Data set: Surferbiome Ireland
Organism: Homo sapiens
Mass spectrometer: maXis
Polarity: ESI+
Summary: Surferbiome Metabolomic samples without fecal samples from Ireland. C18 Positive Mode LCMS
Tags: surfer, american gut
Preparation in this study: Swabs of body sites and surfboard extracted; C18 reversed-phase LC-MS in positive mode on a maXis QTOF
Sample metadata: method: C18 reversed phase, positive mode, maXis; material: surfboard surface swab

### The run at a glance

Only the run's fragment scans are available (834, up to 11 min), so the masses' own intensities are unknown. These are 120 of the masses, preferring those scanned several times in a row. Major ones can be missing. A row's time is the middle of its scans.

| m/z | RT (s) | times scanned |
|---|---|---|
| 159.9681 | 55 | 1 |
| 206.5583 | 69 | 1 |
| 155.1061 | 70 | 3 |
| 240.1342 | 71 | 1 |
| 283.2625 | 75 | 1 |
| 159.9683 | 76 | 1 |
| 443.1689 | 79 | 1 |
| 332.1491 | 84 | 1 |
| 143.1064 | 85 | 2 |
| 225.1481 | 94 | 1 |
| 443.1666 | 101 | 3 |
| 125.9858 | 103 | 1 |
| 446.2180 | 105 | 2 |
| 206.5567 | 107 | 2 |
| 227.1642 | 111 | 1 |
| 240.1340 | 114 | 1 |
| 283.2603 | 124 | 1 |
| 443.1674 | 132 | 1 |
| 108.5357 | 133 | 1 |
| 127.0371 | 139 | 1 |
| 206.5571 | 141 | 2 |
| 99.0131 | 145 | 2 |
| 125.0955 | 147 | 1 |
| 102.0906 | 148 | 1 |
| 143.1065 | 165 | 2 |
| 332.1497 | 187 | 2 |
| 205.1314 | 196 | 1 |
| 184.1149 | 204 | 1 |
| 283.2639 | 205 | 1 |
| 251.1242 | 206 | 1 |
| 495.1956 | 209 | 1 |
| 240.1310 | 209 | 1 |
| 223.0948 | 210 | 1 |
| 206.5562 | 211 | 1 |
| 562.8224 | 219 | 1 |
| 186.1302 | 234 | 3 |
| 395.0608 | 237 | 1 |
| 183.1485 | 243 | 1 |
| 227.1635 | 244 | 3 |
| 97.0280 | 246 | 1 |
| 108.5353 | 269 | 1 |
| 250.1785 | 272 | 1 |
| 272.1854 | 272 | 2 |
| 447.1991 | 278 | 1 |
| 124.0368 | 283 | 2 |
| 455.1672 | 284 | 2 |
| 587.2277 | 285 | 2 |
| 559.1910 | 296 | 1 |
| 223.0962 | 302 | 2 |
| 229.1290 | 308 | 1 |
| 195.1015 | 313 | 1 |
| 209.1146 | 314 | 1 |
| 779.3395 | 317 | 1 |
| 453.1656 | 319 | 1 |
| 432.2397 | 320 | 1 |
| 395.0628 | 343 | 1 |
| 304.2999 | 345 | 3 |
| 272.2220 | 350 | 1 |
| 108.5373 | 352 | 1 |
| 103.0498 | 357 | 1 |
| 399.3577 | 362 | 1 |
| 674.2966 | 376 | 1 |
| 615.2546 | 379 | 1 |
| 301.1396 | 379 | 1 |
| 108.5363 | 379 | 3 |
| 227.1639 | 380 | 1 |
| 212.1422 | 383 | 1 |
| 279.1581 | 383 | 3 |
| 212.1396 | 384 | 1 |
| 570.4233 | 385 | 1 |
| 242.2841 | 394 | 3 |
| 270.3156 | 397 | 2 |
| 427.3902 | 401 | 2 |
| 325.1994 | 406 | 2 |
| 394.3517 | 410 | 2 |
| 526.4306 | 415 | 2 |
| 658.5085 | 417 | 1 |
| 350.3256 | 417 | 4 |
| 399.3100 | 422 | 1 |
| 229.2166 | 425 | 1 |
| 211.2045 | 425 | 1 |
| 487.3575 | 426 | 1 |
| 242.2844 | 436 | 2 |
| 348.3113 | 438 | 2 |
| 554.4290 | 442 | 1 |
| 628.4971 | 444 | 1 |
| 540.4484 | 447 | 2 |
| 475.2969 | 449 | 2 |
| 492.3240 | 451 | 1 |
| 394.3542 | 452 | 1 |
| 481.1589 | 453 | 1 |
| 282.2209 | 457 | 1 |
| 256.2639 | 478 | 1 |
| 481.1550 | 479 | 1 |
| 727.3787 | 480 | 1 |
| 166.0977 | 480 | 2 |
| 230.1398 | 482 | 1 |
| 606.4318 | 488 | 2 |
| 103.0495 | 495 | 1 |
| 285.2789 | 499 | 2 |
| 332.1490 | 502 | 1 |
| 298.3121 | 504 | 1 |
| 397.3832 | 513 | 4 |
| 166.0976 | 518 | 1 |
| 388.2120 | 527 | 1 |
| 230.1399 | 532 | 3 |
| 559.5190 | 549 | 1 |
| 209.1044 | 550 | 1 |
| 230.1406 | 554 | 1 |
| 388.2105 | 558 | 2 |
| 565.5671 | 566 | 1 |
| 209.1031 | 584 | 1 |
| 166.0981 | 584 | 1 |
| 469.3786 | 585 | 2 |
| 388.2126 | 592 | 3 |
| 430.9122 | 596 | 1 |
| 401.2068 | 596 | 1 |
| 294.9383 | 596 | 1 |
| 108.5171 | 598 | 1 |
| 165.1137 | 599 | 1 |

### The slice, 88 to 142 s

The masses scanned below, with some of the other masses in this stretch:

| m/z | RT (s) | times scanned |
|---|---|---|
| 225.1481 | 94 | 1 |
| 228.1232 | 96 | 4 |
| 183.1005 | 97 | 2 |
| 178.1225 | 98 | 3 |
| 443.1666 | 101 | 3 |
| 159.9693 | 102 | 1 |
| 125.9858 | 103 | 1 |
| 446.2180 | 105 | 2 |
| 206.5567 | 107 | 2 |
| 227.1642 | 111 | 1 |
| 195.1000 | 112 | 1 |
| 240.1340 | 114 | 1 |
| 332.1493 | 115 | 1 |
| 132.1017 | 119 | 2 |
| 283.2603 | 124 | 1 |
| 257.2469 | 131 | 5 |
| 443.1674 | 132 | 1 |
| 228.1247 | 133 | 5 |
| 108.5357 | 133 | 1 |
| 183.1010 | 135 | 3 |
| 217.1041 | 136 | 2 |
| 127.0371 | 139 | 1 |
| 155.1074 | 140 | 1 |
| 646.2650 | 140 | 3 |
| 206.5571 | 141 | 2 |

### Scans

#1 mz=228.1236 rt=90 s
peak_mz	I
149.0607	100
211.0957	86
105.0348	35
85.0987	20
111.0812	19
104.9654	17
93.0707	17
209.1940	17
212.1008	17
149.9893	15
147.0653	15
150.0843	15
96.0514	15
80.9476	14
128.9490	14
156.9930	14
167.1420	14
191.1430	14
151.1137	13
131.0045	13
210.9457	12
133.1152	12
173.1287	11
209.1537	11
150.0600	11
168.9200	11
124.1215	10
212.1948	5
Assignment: Composition C11H18NO4+; not identified further.

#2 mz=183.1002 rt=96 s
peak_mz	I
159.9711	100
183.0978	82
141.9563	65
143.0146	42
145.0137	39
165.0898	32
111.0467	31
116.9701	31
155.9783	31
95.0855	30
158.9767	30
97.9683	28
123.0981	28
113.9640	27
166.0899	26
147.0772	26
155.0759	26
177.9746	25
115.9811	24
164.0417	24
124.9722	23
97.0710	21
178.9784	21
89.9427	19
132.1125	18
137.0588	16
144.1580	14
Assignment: Ion formula probably C6H11N6O+. A better scan would help confirm this. Some main peaks are unassigned, so the spectrum may be mixed.

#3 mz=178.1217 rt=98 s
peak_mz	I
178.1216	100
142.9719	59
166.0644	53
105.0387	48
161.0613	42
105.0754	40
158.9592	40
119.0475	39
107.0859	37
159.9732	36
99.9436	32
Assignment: Ion formula probably C11H16NO+. The call may need more than this one scan. Some main peaks are unassigned, so the spectrum may be mixed.

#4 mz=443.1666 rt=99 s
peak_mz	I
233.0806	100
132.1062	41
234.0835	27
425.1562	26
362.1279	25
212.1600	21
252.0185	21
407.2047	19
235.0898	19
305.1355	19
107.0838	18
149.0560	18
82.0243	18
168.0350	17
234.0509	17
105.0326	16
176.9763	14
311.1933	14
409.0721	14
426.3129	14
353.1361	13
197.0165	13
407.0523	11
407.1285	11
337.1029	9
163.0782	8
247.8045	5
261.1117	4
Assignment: Ion formula probably C22H28NaO8+. A better scan would help confirm this. Some main peaks are unassigned, so the spectrum may be mixed.

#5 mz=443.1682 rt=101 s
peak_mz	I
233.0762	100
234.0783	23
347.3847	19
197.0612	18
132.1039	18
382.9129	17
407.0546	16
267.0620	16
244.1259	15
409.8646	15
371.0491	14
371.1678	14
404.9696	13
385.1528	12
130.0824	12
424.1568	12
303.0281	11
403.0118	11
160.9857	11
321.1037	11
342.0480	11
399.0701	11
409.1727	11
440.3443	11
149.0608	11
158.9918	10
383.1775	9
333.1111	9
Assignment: Ion formula probably C22H28NaO8+. Some main peaks are unassigned, so the spectrum may be mixed.

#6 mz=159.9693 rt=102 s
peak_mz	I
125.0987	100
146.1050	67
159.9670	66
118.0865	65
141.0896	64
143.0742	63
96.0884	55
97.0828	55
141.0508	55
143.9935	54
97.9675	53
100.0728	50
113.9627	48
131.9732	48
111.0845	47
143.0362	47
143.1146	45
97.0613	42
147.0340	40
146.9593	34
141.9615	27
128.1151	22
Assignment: Mass differences fit CO to 131.9732, CH2O2 to 113.9627. No formula scored well. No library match.

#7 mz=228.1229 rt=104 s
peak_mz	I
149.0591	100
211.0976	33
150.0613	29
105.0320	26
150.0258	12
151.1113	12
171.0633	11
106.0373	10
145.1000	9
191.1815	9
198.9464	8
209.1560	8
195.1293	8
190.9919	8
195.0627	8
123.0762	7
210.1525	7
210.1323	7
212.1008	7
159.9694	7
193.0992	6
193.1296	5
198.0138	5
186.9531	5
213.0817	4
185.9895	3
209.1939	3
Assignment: Composition C11H18NO4+; not identified further. A better scan would help confirm this. (p = 0.90).
Peak formulas, by exact mass:
  149.0591 C9H9O2+
  151.1113 C10H15O+
  211.0976 C11H15O4+
Possible structures for C11H14O4 [M+NH4]+ (probability):
  2-(2-Hydroxyethoxy)ethyl benzoate, O=C(OCCOCCO)c1ccccc1, p=0.16
  not listed, p=0.84

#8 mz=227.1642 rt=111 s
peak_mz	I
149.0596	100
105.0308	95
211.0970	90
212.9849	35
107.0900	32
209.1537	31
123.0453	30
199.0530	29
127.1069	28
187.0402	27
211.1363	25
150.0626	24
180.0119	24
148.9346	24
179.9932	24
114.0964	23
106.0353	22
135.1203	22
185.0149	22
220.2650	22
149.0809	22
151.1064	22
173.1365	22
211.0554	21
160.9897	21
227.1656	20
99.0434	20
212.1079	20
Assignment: Ion formula probably C13H23O3+. Some main peaks are unassigned, so the spectrum may be mixed.

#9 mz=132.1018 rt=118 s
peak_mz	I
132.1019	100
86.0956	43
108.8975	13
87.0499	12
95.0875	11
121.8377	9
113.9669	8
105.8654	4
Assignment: Likely formula C6H13NO2 ([M+H]+, ion C6H14NO2+).

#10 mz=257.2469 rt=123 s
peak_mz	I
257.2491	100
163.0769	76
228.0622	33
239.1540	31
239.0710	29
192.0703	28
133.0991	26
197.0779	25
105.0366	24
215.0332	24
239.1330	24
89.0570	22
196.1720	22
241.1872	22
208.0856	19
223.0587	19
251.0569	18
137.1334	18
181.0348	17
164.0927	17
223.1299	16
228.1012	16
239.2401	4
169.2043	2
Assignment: Ion formula probably C16H33O2+. A better scan would help confirm this. Some main peaks are unassigned, so the spectrum may be mixed.

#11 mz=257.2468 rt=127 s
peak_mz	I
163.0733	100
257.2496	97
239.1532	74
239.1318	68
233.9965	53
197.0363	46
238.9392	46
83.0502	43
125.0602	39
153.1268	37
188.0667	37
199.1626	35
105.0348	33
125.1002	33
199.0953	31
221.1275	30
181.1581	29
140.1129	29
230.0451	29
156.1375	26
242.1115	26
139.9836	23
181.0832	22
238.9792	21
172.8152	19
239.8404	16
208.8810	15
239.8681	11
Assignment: No formula scored well. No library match.

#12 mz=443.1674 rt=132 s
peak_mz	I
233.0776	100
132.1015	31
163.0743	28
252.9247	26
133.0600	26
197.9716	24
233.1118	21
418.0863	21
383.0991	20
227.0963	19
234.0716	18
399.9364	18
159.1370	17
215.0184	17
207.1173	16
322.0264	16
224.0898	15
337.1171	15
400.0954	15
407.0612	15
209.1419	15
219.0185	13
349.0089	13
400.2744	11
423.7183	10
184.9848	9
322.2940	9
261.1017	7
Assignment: Ion formula probably C22H28NaO8+. A better scan would help confirm this. Some main peaks are unassigned, so the spectrum may be mixed.

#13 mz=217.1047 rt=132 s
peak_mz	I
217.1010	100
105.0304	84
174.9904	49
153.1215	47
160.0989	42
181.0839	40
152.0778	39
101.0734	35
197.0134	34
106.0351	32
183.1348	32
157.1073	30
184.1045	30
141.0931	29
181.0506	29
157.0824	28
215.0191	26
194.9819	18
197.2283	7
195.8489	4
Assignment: Mass differences fit 2 H2O to 181.0839, C2H4O2 to 157.0824. No formula scored well. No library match.

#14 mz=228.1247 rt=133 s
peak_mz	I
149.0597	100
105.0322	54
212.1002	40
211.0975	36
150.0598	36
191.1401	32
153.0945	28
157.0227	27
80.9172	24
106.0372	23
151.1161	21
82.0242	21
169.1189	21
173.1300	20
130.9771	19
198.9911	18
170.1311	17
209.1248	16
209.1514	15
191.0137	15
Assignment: Ion formula probably C11H18NO4+. A better scan would help confirm this. Some main peaks are unassigned, so the spectrum may be mixed.

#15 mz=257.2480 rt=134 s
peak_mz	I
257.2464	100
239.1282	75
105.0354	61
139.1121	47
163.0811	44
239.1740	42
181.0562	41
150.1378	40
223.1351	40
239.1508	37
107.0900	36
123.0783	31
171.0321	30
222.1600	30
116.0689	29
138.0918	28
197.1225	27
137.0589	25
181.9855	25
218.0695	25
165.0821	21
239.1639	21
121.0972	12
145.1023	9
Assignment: Ion formula probably C16H33O2+. Some main peaks are unassigned, so the spectrum may be mixed.

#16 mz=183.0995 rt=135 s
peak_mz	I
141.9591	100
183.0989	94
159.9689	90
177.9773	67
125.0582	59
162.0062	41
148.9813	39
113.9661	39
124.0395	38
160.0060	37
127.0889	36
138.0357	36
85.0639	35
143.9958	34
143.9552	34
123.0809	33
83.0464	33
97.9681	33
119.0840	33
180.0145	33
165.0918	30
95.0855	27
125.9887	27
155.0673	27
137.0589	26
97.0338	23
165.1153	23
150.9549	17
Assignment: Ion formula probably C6H11N6O+. The call may need more than this one scan. Some main peaks are unassigned, so the spectrum may be mixed.

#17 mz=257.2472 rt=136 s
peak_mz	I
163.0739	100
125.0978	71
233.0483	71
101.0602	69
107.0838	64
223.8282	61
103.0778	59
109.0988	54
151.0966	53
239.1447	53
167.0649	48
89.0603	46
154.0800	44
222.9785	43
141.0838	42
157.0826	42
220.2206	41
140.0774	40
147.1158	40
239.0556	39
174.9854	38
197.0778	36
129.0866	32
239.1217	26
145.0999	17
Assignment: Ion formula probably C16H33O2+. A better scan would help confirm this. Some main peaks are unassigned, so the spectrum may be mixed.

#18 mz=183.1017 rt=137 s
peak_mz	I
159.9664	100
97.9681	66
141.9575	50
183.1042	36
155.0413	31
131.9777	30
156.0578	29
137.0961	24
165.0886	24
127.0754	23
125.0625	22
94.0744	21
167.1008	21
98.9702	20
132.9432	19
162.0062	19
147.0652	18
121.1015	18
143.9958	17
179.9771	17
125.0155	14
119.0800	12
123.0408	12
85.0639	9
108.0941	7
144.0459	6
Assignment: Likely formula C10H14O3 ([M+H]+, ion C10H15O3+). Some main peaks are unassigned, so the spectrum may be mixed.

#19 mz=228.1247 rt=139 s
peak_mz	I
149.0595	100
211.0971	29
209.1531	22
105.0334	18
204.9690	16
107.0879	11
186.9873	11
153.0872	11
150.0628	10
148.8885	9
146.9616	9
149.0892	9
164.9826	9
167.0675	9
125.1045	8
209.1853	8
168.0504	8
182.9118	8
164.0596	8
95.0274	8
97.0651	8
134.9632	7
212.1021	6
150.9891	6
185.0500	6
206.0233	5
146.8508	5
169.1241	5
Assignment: Composition C11H18NO4+; not identified further. A better scan would help confirm this. (p = 0.95).
Peak formulas, by exact mass:
  97.0651 C6H9O+
  105.0334 C7H5O+
  149.0595 C9H9O2+
  211.0971 C11H15O4+

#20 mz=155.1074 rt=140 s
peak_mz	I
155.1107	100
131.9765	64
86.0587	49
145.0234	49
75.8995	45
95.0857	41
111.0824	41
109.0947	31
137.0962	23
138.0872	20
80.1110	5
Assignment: Mass differences fit H2O to 137.0962, C2H4O2 to 95.0857. Fragments with one fitting formula: 95.0857 C7H11+. No formula scored well. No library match.

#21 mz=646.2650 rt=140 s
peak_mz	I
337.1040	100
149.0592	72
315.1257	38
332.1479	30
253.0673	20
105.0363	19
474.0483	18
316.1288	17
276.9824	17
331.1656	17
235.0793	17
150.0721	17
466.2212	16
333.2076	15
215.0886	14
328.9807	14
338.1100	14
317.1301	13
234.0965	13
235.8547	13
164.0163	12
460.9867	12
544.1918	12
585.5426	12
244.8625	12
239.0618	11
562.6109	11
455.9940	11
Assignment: Ion formula probably C36H40NO10+. This ion alone may not settle the call.

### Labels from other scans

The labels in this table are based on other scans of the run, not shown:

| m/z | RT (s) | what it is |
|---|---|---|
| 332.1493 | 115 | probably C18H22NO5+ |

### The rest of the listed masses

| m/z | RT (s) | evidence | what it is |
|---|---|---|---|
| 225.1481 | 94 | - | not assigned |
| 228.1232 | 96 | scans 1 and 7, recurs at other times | probably C11H18NO4+ (perhaps background, or a peak's tail) |
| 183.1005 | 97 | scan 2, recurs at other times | tentatively C6H11N6O+ (the spectrum may be mixed) (perhaps background, or a peak's tail) |
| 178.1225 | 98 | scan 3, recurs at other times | tentatively C11H16NO+ (the spectrum may be mixed) (perhaps background, or a peak's tail) |
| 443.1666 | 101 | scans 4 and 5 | tentatively C22H28NaO8+ (the spectrum may be mixed) |
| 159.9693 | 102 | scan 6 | not assigned |
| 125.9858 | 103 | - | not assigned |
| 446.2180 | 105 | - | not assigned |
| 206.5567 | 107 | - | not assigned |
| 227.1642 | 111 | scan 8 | tentatively C13H23O3+ (the spectrum may be mixed) |
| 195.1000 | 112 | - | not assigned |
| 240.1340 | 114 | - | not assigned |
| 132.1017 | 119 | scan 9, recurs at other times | probably C6H13NO2 [M+H]+ (perhaps background, or a peak's tail) |
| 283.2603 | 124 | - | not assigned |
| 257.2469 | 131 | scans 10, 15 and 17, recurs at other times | tentatively C16H33O2+ (the spectrum may be mixed) (perhaps background, or a peak's tail) |
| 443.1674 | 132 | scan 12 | tentatively C22H28NaO8+ (the spectrum may be mixed) |
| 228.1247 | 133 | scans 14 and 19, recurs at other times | tentatively C11H18NO4+ (the spectrum may be mixed) (perhaps background, or a peak's tail) |
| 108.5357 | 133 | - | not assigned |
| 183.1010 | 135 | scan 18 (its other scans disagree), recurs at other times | probably C10H14O3 [M+H]+ (the spectrum may be mixed) (perhaps background, or a peak's tail) |
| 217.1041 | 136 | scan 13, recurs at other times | not assigned (perhaps background, or a peak's tail) |
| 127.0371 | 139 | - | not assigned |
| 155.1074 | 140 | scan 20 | not assigned |
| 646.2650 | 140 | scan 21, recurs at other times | tentatively C36H40NO10+ (perhaps background, or a peak's tail) |
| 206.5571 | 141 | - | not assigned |